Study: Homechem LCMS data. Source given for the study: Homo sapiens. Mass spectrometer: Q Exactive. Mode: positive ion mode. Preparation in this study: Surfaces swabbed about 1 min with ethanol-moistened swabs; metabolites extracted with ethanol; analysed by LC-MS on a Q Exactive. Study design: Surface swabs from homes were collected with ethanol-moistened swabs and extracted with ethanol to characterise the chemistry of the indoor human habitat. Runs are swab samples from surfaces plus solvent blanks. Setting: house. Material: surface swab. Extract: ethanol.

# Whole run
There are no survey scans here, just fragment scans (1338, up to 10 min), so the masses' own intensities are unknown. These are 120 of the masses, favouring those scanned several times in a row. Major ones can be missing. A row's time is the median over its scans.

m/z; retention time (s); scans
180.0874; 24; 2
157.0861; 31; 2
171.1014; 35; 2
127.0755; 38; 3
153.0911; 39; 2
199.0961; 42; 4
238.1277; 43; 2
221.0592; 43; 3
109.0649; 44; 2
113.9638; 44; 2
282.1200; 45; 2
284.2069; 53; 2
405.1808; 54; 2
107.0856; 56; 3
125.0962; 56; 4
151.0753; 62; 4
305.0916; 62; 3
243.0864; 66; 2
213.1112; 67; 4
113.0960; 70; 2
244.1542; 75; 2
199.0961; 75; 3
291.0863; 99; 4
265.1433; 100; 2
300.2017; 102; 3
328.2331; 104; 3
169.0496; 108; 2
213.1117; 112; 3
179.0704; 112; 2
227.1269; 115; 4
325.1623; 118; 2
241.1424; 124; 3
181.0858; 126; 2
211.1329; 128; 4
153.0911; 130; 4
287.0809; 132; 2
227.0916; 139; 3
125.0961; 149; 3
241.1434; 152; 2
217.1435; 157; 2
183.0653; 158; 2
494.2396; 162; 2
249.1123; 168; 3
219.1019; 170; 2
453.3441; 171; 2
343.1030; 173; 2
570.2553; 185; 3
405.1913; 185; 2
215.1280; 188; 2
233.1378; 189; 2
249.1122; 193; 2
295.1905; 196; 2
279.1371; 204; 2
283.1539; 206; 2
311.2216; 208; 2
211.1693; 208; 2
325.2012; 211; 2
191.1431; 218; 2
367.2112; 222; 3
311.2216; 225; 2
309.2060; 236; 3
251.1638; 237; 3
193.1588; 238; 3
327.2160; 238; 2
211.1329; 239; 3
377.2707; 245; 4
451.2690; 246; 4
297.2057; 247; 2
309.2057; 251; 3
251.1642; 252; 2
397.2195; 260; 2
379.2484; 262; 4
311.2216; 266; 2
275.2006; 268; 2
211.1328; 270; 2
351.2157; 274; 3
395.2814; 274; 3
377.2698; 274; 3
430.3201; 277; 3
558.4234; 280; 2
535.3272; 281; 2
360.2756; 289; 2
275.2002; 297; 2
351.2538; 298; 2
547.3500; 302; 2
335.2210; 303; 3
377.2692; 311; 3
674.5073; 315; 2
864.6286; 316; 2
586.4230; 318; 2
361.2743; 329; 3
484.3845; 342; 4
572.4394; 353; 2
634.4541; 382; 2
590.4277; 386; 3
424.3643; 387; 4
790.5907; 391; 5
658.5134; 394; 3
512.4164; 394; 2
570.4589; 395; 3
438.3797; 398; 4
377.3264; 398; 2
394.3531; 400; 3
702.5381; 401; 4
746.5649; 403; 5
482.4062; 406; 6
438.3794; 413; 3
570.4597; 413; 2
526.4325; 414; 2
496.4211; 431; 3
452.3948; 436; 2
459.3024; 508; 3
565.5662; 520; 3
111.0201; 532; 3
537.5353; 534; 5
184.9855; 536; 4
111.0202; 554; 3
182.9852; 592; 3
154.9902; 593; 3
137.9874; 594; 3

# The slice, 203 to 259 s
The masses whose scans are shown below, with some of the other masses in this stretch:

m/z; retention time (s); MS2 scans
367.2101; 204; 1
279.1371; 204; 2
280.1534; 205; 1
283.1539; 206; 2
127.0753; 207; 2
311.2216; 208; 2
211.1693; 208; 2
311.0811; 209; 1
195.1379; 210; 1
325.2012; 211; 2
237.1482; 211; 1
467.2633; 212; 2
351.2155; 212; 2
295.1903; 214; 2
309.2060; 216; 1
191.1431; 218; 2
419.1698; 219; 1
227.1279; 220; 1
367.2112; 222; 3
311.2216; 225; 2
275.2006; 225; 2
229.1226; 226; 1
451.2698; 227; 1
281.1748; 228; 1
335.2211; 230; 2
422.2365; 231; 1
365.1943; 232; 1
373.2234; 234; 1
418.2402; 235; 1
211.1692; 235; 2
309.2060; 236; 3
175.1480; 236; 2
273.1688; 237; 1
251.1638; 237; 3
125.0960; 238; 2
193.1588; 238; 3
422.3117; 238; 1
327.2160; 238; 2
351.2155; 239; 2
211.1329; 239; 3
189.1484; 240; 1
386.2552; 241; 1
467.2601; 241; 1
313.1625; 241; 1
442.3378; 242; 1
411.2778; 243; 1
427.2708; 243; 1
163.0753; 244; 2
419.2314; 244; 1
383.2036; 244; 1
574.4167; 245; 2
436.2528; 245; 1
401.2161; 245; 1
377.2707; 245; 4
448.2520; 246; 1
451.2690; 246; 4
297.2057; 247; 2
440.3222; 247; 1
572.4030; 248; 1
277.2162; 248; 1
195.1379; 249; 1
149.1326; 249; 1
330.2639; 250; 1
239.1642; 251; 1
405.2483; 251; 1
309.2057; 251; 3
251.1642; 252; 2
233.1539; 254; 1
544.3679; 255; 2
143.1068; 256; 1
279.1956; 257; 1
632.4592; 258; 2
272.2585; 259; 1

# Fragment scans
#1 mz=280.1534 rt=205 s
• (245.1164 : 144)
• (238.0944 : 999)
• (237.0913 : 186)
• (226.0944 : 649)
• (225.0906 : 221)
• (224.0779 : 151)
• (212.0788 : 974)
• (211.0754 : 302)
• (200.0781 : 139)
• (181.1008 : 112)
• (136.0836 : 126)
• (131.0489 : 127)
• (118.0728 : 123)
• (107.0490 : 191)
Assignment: Tentative composition C15H22NO4+. A better scan would help confirm this. Some main peaks are unassigned, so the spectrum may be mixed.

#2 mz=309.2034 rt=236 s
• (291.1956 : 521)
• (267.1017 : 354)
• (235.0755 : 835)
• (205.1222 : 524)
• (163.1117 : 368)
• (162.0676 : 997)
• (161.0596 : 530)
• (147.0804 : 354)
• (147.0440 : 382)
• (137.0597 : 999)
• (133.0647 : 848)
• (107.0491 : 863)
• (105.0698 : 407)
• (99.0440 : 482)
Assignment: Tentative composition C18H29O4+.
Peak formulas, by exact mass:
291.1956 C18H27O3+ (loss of H2O)
205.1222 C13H17O2+ (loss of C5H12O2)
163.1117 C11H15O+ (loss of C7H14O3)
162.0676 C10H10O2+•
161.0596 C10H9O2+
147.0804 C10H11O+ (loss of C8H18O3)
147.0440 C9H7O2+
137.0597 C8H9O2+ (loss of C10H20O2)
133.0647 C9H9O+ (loss of C9H20O3)
107.0491 C7H7O+
105.0698 C8H9+
99.0440 C5H7O2+

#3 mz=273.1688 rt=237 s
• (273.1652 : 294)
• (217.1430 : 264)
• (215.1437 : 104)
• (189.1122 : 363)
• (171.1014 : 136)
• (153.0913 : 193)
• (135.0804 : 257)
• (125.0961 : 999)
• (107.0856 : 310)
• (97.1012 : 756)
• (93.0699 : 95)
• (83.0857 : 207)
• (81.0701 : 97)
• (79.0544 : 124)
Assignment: Ion C14H25O5+, likely [M+H]+ of C14H24O5; structure open.
Peak formulas, by exact mass:
217.1430 C11H21O4+ (loss of C3H4O)
189.1122 C9H17O4+ (loss of C5H8O)
171.1014 C9H15O3+ (loss of C5H10O2)
153.0913 C9H13O2+ (loss of C5H12O3)
135.0804 C9H11O+
125.0961 C8H13O+ (loss of C6H12O4)
107.0856 C8H11+ (loss of C6H14O5)
97.1012 C7H13+ (loss of C7H12O5)
93.0699 C7H9+ (loss of C7H16O5)
83.0857 C6H11+ (loss of C8H14O5)
81.0701 C6H9+ (loss of C8H16O5)
79.0544 C6H7+ (loss of C8H18O5)

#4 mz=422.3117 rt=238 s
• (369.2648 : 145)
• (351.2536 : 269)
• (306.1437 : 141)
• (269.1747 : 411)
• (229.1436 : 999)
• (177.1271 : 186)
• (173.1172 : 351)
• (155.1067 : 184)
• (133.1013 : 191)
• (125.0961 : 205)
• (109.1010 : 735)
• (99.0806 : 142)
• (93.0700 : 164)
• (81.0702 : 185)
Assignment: Ion C21H44NO7+, likely [M+NH4]+ of C21H40O7; structure open. Likely class: Fatty Acyls.
Peak formulas, by exact mass:
369.2648 C21H37O5+ (loss of 2 H2O + NH3)
351.2536 C21H35O4+
229.1436 C12H21O4+
177.1271 C12H17O+
173.1172 C9H17O3+
155.1067 C9H15O2+
133.1013 C10H13+
125.0961 C8H13O+
109.1010 C8H13+
99.0806 C6H11O+
93.0700 C7H9+
81.0702 C6H9+

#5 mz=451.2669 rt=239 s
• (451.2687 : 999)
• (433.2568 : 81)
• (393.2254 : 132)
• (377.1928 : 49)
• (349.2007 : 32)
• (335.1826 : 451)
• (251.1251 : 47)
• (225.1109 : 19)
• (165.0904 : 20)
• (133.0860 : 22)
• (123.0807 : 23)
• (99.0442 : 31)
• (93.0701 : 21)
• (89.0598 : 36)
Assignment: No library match. Candidate ion formulas, none certain: C23H40NaO7+, score 0.63. If right, neutral C23H40O7, [M+Na]+. If C23H40NaO7+: peaks explained: 433.2568 C23H38NaO6+, 393.2254 C20H34NaO6+, 377.1928 C19H30NaO6+, 349.2007 C20H29O5+, 335.1826 C17H28NaO5+, 251.1251 C12H20NaO4+, 165.0904 C10H13O2+, 133.0860 C6H13O3+, 123.0807 C8H11O+, 99.0442 C5H7O2+, 93.0701 C7H9+, 89.0598 C4H9O2+. Losses from the precursor: H2O to 433.2568.

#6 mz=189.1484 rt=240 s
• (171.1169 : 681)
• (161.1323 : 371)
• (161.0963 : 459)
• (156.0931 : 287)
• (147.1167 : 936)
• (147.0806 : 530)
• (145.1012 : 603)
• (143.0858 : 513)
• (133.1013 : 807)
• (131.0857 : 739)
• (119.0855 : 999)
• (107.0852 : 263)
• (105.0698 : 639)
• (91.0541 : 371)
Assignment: Ion C10H21O3+, likely [M+H]+ of C10H20O3; structure open.

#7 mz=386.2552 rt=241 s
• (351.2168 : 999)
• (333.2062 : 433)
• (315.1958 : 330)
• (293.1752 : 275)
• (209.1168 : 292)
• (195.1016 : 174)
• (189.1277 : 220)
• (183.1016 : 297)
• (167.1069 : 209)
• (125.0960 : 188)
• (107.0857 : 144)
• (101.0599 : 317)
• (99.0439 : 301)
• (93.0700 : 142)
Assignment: Tentative composition C20H36NO6+.
Peak formulas, by exact mass:
351.2168 C20H31O5+ (loss of H2O + NH3)
333.2062 C20H29O4+ (loss of 2 H2O + NH3)
315.1958 C20H27O3+
293.1752 C17H25O4+
209.1168 C12H17O3+ (loss of C8H19NO3)
195.1016 C11H15O3+ (loss of C9H21NO3)
189.1277 C13H17O+
183.1016 C10H15O3+
167.1069 C10H15O2+
125.0960 C8H13O+
107.0857 C8H11+
101.0599 C5H9O2+
99.0439 C5H7O2+
93.0700 C7H9+

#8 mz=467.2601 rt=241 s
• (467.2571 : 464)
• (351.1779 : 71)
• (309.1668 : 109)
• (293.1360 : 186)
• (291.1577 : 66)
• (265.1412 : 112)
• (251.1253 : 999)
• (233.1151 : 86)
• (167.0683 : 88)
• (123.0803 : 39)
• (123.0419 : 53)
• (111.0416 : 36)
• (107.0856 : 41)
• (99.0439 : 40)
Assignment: Tentative composition C23H40NaO8+.
Peak formulas, by exact mass:
467.2571 C23H40NaO8+ precursor
351.1779 C17H28NaO6+ (loss of C6H12O2)
309.1668 C15H26NaO5+ (loss of C8H14O3)
293.1360 C14H22NaO5+ (loss of C9H18O3)
291.1577 C15H24NaO4+ (loss of C8H16O4)
265.1412 C13H22NaO4+
251.1253 C12H20NaO4+
233.1151 C12H18NaO3+
167.0683 C7H12NaO3+
123.0419 C5H8NaO2+
107.0856 C8H11+
99.0439 C5H7O2+

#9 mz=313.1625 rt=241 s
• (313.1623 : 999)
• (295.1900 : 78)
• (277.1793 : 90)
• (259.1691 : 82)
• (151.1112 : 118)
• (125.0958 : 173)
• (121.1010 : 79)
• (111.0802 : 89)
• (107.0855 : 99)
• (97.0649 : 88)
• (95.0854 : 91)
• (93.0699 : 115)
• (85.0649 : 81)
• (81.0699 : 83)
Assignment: Ion C14H26NaO6+, likely [M+Na]+ of C14H26O6; structure open. This ion alone may not settle the call.
Peak formulas, by exact mass:
313.1623 C14H26NaO6+ precursor
151.1112 C10H15O+
125.0958 C8H13O+ (loss of C6H13NaO5)
121.1010 C9H13+
111.0802 C7H11O+
107.0855 C8H11+
97.0649 C6H9O+
95.0854 C7H11+
93.0699 C7H9+
85.0649 C5H9O+
81.0699 C6H9+

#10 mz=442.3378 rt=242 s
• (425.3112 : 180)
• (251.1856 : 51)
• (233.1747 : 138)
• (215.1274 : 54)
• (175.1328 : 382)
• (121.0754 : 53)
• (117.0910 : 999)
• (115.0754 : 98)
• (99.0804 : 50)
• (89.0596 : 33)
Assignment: [M+NH4]+ of C21H44O8, probably PPG (7), CC(O)COC(C)COC(C)COC(C)COC(C)COC(C)COC(C)CO. Likely class: Organooxygen compounds.
Candidates for C21H44O8 [M+NH4]+, with the chance of each:
PPG (7), CC(O)COC(C)COC(C)COC(C)COC(C)COC(C)COC(C)CO 0.75
CC(O)COCC(C)OCC(C)OCC(C)OCC(C)OCC(C)OCC(C)O 0.04
other 0.21
Peak formulas, by exact mass:
425.3112 C21H45O8+ (loss of NH3)
251.1856 C12H27O5+ (loss of C9H21NO3)
233.1747 C12H25O4+
215.1274 C11H19O4+
175.1328 C9H19O3+
117.0910 C6H13O2+
115.0754 C6H11O2+
99.0804 C6H11O+

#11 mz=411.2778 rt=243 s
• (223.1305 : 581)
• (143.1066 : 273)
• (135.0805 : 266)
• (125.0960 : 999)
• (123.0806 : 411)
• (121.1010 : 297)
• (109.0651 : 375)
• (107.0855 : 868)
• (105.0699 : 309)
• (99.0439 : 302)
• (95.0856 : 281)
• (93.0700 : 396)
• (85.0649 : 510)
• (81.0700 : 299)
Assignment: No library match. Formula: undetermined. By mass alone: 143.1066 C8H15O2+, 135.0805 C9H11O+, 125.0960 C8H13O+, 123.0806 C8H11O+, 121.1010 C9H13+, 109.0651 C7H9O+, 107.0855 C8H11+, 105.0699 C8H9+, 99.0439 C5H7O2+, 95.0856 C7H11+, 93.0700 C7H9+, 85.0649 C5H9O+, 81.0700 C6H9+.

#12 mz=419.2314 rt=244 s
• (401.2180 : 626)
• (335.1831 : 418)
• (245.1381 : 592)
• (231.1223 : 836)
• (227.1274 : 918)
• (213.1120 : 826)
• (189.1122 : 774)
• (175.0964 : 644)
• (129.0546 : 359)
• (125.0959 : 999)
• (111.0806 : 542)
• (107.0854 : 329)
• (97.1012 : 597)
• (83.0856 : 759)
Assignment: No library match. Formula: undetermined. By mass alone: 129.0546 C6H9O3+, 125.0959 C8H13O+, 111.0806 C7H11O+, 107.0854 C8H11+, 97.1012 C7H13+, 83.0856 C6H11+.

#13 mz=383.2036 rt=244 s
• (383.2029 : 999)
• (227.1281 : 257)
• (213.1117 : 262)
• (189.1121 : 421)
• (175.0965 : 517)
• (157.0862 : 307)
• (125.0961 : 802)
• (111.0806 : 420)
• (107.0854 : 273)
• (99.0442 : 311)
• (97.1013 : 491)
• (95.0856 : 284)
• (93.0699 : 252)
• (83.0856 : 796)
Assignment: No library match. Candidate ion formulas, none certain: C18H32NaO7+, score 0.27. By mass alone: 157.0862 C8H13O3+, 125.0961 C8H13O+, 111.0806 C7H11O+, 107.0854 C8H11+, 99.0442 C5H7O2+, 97.1013 C7H13+, 95.0856 C7H11+, 93.0699 C7H9+, 83.0856 C6H11+.

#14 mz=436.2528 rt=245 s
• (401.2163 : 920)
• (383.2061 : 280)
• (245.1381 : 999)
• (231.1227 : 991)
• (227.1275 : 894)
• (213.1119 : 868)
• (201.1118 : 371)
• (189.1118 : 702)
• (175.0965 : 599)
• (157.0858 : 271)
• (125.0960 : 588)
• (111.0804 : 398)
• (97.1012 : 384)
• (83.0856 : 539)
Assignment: Tentative composition C20H38NO9+.
Peak formulas, by exact mass:
401.2163 C20H33O8+ (loss of H2O + NH3)
383.2061 C20H31O7+ (loss of 2 H2O + NH3)
245.1381 C12H21O5+ (loss of C8H17NO4)
231.1227 C11H19O5+
227.1275 C12H19O4+
213.1119 C11H17O4+
201.1118 C10H17O4+
189.1118 C9H17O4+
175.0965 C8H15O4+
157.0858 C8H13O3+
125.0960 C8H13O+
111.0804 C7H11O+
97.1012 C7H13+
83.0856 C6H11+

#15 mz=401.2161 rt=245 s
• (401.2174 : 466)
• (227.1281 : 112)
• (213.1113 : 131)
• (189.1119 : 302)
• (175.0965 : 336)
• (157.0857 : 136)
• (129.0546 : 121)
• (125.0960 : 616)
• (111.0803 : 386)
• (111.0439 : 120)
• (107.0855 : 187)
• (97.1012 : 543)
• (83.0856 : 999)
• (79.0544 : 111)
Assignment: Tentative composition C20H33O8+.
Peak formulas, by exact mass:
401.2174 C20H33O8+ precursor
227.1281 C12H19O4+ (loss of C8H14O4)
213.1113 C11H17O4+ (loss of C9H16O4)
189.1119 C9H17O4+
175.0965 C8H15O4+
157.0857 C8H13O3+
129.0546 C6H9O3+
125.0960 C8H13O+
111.0803 C7H11O+
111.0439 C6H7O2+
107.0855 C8H11+
97.1012 C7H13+
83.0856 C6H11+
79.0544 C6H7+

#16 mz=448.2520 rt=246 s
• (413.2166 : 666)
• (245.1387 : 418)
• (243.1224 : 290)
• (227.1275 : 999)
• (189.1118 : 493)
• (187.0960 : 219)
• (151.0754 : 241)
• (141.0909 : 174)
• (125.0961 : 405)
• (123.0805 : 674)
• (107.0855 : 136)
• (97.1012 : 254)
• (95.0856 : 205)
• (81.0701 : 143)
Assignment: Tentative composition C21H38NO9+.
Peak formulas, by exact mass:
413.2166 C21H33O8+ (loss of H2O + NH3)
245.1387 C12H21O5+
243.1224 C12H19O5+
227.1275 C12H19O4+
189.1118 C9H17O4+
187.0960 C9H15O4+
151.0754 C9H11O2+
141.0909 C8H13O2+
125.0961 C8H13O+
123.0805 C8H11O+
107.0855 C8H11+
97.1012 C7H13+
95.0856 C7H11+
81.0701 C6H9+

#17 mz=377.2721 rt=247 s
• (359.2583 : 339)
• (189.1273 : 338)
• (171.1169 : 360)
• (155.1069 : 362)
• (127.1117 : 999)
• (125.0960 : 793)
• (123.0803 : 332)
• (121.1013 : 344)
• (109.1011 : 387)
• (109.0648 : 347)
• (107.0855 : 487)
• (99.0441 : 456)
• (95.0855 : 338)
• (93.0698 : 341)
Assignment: Best formula C20H40O4S as [M+H]+; not identified further.
Peak formulas, by exact mass:
189.1273 C13H17O+
171.1169 C13H15+
155.1069 C9H15O2+
127.1117 C8H15O+
125.0960 C8H13O+
123.0803 C8H11O+
121.1013 C9H13+
109.1011 C8H13+
109.0648 C7H9O+
107.0855 C8H11+
99.0441 C5H7O2+
95.0855 C7H11+
93.0698 C7H9+

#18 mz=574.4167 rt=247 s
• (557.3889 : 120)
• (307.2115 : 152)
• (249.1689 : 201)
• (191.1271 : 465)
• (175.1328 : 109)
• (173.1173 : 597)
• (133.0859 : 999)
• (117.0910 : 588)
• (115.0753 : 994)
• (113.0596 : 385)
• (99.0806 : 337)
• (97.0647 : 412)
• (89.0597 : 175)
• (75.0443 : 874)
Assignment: Ion C27H60NO11+, likely [M+NH4]+ of C27H56O11; structure open.
Peak formulas, by exact mass:
557.3889 C27H57O11+ (loss of NH3)
307.2115 C15H31O6+
249.1689 C12H25O5+
191.1271 C9H19O4+
175.1328 C9H19O3+
173.1173 C9H17O3+
133.0859 C6H13O3+
117.0910 C6H13O2+
115.0753 C6H11O2+
113.0596 C6H9O2+
99.0806 C6H11O+
97.0647 C6H9O+
89.0597 C4H9O2+
75.0443 C3H7O2+

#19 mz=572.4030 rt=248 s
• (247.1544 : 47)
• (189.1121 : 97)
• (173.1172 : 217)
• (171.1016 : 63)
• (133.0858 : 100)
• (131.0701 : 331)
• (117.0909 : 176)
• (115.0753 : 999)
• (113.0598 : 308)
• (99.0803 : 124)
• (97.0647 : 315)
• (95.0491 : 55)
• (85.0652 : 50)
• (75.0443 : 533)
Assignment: Tentative composition C27H58NO11+.
Peak formulas, by exact mass:
247.1544 C12H23O5+
189.1121 C9H17O4+
173.1172 C9H17O3+
171.1016 C9H15O3+
133.0858 C6H13O3+
131.0701 C6H11O3+
117.0909 C6H13O2+
115.0753 C6H11O2+
113.0598 C6H9O2+
99.0803 C6H11O+
97.0647 C6H9O+
95.0491 C6H7O+
85.0652 C5H9O+
75.0443 C3H7O2+

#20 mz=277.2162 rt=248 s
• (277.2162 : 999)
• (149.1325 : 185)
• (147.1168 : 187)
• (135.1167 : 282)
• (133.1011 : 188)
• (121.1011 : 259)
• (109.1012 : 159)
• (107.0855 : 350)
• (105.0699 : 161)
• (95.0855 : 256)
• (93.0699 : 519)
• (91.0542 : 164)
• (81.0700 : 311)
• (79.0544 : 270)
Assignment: The ion is C18H29O2+.
Peak formulas, by exact mass:
277.2162 C18H29O2+ precursor
149.1325 C11H17+ (loss of C7H12O2)
147.1168 C11H15+ (loss of C7H14O2)
135.1167 C10H15+ (loss of C8H14O2)
133.1011 C10H13+ (loss of C8H16O2)
121.1011 C9H13+ (loss of C9H16O2)
109.1012 C8H13+ (loss of C10H16O2)
107.0855 C8H11+ (loss of C10H18O2)
105.0699 C8H9+ (loss of C10H20O2)
95.0855 C7H11+ (loss of C11H18O2)
93.0699 C7H9+ (loss of C11H20O2)
91.0542 C7H7+ (loss of C11H22O2)
81.0700 C6H9+ (loss of C12H20O2)
79.0544 C6H7+ (loss of C12H22O2)

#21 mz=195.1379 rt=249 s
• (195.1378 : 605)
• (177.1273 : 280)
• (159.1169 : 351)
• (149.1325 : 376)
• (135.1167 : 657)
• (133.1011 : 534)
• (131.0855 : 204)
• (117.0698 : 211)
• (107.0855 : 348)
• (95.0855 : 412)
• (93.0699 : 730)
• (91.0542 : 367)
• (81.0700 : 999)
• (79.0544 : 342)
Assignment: The ion is C12H19O2+.
Peak formulas, by exact mass:
195.1378 C12H19O2+ precursor
177.1273 C12H17O+ (loss of H2O)
159.1169 C12H15+ (loss of 2 H2O)
149.1325 C11H17+ (loss of CH2O2)
135.1167 C10H15+ (loss of C2H4O2)
133.1011 C10H13+ (loss of C2H6O2)
131.0855 C10H11+
117.0698 C9H9+
107.0855 C8H11+ (loss of C4H8O2)
95.0855 C7H11+ (loss of C5H8O2)
93.0699 C7H9+ (loss of C5H10O2)
91.0542 C7H7+ (loss of C5H12O2)
81.0700 C6H9+ (loss of C6H10O2)
79.0544 C6H7+ (loss of C6H12O2)

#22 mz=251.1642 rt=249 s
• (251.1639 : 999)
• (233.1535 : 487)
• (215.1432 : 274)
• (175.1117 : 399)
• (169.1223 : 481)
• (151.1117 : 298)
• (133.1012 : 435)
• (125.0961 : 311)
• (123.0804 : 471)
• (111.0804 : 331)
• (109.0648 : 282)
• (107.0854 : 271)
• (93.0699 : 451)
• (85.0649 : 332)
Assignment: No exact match. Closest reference: Dihydroartemisinin, CC1CCC2C(C)C(O)OC3OC4(C)CCC1C32OO4 ([M+H-2H2O]+ 249.1485), shifted by +2.0157 (+H2). (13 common, 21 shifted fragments) Ion formula C15H23O3+. The scaffold is a hypothesis.
Peak formulas, by exact mass:
251.1639 C15H23O3+ precursor
233.1535 C15H21O2+ (loss of H2O)
215.1432 C15H19O+ (loss of 2 H2O)
175.1117 C12H15O+ (loss of C3H8O2)
151.1117 C10H15O+ (loss of C5H8O2)
133.1012 C10H13+ (loss of C5H10O3)
125.0961 C8H13O+ (loss of C7H10O2)
123.0804 C8H11O+ (loss of C7H12O2)
111.0804 C7H11O+ (loss of C8H12O2)
109.0648 C7H9O+ (loss of C8H14O2)
107.0854 C8H11+ (loss of C7H12O3)
93.0699 C7H9+ (loss of C8H14O3)
85.0649 C5H9O+ (loss of C10H14O2)

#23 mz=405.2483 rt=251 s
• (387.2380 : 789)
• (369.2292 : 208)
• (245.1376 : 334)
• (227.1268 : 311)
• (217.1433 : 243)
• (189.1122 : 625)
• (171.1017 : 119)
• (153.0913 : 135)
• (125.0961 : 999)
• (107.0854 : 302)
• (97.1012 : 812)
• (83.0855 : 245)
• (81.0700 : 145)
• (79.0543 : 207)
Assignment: Tentative composition C20H37O8+.
Peak formulas, by exact mass:
387.2380 C20H35O7+ (loss of H2O)
245.1376 C12H21O5+ (loss of C8H16O3)
217.1433 C11H21O4+ (loss of C9H16O4)
189.1122 C9H17O4+
171.1017 C9H15O3+
153.0913 C9H13O2+
125.0961 C8H13O+
107.0854 C8H11+
97.1012 C7H13+
83.0855 C6H11+
81.0700 C6H9+
79.0543 C6H7+

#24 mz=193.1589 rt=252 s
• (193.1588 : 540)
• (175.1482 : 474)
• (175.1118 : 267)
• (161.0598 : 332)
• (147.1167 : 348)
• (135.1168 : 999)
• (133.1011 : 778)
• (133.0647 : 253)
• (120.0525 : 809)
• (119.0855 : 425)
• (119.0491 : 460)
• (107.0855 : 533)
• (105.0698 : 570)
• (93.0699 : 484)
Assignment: The ion is C13H21O+.
Peak formulas, by exact mass:
193.1588 C13H21O+ precursor
175.1482 C13H19+ (loss of H2O)
147.1167 C11H15+ (loss of C2H6O)
135.1168 C10H15+ (loss of C3H6O)
133.1011 C10H13+ (loss of C3H8O)
119.0855 C9H11+ (loss of C4H10O)
107.0855 C8H11+ (loss of C5H10O)
105.0698 C8H9+ (loss of C5H12O)
93.0699 C7H9+ (loss of C6H12O)

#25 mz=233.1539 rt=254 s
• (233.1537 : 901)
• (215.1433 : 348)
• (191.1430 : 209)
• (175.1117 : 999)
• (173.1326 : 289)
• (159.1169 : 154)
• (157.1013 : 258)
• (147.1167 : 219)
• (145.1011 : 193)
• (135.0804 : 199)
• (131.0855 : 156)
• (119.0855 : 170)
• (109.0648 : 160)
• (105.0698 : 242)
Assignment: The ion is C15H21O2+.
Peak formulas, by exact mass:
233.1537 C15H21O2+ precursor
215.1433 C15H19O+ (loss of H2O)
191.1430 C13H19O+ (loss of C2H2O)
175.1117 C12H15O+ (loss of C3H6O)
173.1326 C13H17+ (loss of C2H4O2)
159.1169 C12H15+ (loss of C3H6O2)
157.1013 C12H13+ (loss of C3H8O2)
147.1167 C11H15+ (loss of C4H6O2)
145.1011 C11H13+ (loss of C4H8O2)
135.0804 C9H11O+ (loss of C6H10O)
131.0855 C10H11+ (loss of C5H10O2)
119.0855 C9H11+ (loss of C6H10O2)
109.0648 C7H9O+ (loss of C8H12O)
105.0698 C8H9+ (loss of C7H12O2)

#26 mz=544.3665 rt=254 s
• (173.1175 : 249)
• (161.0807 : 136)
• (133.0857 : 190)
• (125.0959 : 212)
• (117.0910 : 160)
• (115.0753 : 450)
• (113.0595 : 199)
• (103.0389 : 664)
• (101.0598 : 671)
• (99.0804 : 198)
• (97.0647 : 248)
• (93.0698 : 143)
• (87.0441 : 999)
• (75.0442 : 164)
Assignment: Tentative composition C25H54NO11+. A better scan would help confirm this.
Peak formulas, by exact mass:
173.1175 C9H17O3+
161.0807 C7H13O4+
133.0857 C6H13O3+
125.0959 C8H13O+
117.0910 C6H13O2+
115.0753 C6H11O2+
113.0595 C6H9O2+
103.0389 C4H7O3+
101.0598 C5H9O2+
99.0804 C6H11O+
97.0647 C6H9O+
93.0698 C7H9+
87.0441 C4H7O2+
75.0442 C3H7O2+

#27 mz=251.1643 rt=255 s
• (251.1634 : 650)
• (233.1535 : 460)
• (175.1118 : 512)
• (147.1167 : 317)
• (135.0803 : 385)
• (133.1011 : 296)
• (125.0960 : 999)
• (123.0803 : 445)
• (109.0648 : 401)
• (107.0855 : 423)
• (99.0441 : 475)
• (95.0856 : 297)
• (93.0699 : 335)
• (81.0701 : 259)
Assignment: Level 3: related to the [M+H-2H2O]+ ion of Dihydroartemisinin, CC1CCC2C(C)C(O)OC3OC4(C)CCC1C32OO4, with +H2 (+2.0157 Da). 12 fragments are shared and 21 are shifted. Ion formula C15H23O3+. Treat the relationship as a lead only.
Peak formulas, by exact mass:
251.1634 C15H23O3+ precursor
233.1535 C15H21O2+ (loss of H2O)
175.1118 C12H15O+ (loss of C3H8O2)
147.1167 C11H15+ (loss of C4H8O3)
135.0803 C9H11O+ (loss of C6H12O2)
133.1011 C10H13+ (loss of C5H10O3)
125.0960 C8H13O+ (loss of C7H10O2)
123.0803 C8H11O+ (loss of C7H12O2)
109.0648 C7H9O+ (loss of C8H14O2)
107.0855 C8H11+ (loss of C7H12O3)
95.0856 C7H11+ (loss of C8H12O3)
93.0699 C7H9+ (loss of C8H14O3)
81.0701 C6H9+ (loss of C9H14O3)

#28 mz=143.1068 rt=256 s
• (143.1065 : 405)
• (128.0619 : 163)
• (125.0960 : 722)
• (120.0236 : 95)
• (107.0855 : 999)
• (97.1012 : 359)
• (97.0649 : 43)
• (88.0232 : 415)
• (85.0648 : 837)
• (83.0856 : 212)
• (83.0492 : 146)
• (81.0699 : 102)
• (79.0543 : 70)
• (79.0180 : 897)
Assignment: Ion C8H15O2+, likely [M+H]+ of C8H14O2; structure open.
Candidates for C8H14O2 [M+H]+, with the chance of each:
octane-2,7-dione, CC(=O)CCCCC(C)=O 0.08
3-methylheptane-2,6-dione, CC(=O)CCC(C)C(C)=O 0.04
2-methyl-6-oxoheptanal, CC(=O)CCCC(C)C=O 0.03
other 0.85
Peak formulas, by exact mass:
143.1065 C8H15O2+ precursor
125.0960 C8H13O+ (loss of H2O)
107.0855 C8H11+ (loss of 2 H2O)
97.1012 C7H13+ (loss of CH2O2)
97.0649 C6H9O+ (loss of C2H6O)
85.0648 C5H9O+ (loss of C3H6O)
83.0856 C6H11+ (loss of C2H4O2)
83.0492 C5H7O+ (loss of C3H8O)
81.0699 C6H9+ (loss of C2H6O2)
79.0543 C6H7+

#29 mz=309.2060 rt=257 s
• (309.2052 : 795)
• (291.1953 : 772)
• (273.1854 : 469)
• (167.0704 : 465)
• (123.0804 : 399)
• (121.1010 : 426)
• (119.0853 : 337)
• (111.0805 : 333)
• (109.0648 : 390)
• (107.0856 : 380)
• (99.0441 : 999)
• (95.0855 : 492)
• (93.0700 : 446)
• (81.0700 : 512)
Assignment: The ion is C18H29O4+.
Peak formulas, by exact mass:
309.2052 C18H29O4+ precursor
291.1953 C18H27O3+ (loss of H2O)
273.1854 C18H25O2+ (loss of 2 H2O)
167.0704 C9H11O3+ (loss of C9H18O)
123.0804 C8H11O+ (loss of C10H18O3)
121.1010 C9H13+ (loss of C9H16O4)
119.0853 C9H11+ (loss of C9H18O4)
111.0805 C7H11O+ (loss of C11H18O3)
109.0648 C7H9O+
107.0856 C8H11+
99.0441 C5H7O2+
95.0855 C7H11+
93.0700 C7H9+
81.0700 C6H9+

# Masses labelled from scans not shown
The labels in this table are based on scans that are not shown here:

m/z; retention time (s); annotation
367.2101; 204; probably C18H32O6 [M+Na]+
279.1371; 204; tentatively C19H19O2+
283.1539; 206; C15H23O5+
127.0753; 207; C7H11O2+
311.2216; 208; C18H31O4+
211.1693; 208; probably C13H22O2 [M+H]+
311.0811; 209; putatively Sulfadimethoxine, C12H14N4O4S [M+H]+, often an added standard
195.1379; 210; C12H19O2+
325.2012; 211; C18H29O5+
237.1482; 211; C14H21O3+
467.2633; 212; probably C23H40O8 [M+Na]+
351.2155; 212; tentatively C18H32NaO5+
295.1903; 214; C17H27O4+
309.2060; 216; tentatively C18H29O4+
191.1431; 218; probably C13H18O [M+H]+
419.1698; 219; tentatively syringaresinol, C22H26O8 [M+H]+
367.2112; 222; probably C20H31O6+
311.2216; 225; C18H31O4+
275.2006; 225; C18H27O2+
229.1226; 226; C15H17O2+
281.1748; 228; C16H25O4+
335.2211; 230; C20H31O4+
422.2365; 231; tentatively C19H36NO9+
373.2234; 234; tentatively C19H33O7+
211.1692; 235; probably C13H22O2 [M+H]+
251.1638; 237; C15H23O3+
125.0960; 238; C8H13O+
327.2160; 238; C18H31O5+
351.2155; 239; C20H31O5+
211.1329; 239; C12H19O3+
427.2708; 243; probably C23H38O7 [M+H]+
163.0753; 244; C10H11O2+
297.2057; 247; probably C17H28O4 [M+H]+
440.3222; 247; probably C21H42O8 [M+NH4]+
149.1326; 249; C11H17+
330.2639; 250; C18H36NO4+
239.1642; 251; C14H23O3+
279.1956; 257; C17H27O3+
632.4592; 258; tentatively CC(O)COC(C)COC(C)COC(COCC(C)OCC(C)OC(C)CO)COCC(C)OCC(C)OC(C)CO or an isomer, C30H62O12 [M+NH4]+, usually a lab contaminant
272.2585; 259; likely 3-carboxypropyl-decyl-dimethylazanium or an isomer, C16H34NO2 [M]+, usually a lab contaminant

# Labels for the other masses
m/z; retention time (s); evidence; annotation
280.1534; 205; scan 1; tentatively C15H22NO4+ (the spectrum may be mixed)
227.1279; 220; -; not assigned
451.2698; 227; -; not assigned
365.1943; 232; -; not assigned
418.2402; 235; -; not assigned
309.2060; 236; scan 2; tentatively C18H29O4+
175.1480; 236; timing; probably [M+H-2H2O]+ of the molecule that gives 211.1692 (C13H22O2)
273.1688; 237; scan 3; probably C14H24O5 [M+H]+
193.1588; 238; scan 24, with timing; probably [M+H-H2O]+ of the molecule that gives 211.1692 (C13H22O2)
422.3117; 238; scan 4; probably C21H40O7 [M+NH4]+
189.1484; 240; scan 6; probably C10H20O3 [M+H]+
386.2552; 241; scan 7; tentatively C20H36NO6+
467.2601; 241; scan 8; tentatively C23H40NaO8+
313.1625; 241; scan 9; probably C14H26O6 [M+Na]+
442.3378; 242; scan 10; likely PPG (7), C21H44O8 [M+NH4]+, usually a lab contaminant
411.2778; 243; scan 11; not assigned
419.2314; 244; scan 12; not assigned
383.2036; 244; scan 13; not assigned
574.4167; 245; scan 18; probably C27H56O11 [M+NH4]+
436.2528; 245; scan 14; tentatively C20H38NO9+
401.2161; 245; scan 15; tentatively C20H33O8+
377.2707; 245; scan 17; probably C20H40O4S [M+H]+
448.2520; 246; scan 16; tentatively C21H38NO9+
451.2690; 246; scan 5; not assigned
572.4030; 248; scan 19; tentatively C27H58NO11+
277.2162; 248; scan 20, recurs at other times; C18H29O2+ (perhaps background, or a peak's tail)
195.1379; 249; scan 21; C12H19O2+
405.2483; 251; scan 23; tentatively C20H37O8+
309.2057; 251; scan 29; C18H29O4+
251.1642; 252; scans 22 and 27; C15H23O3+
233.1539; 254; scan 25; C15H21O2+
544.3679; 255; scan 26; tentatively C25H54NO11+
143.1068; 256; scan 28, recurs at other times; probably C8H14O2 [M+H]+ (perhaps background, or a peak's tail)

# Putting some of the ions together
- At 235 s, 3 masses probably come from one molecule, C13H22O2: 211.1692 [M+H]+, 193.1588 [M+H-H2O]+ and 175.1480 [M+H-2H2O]+.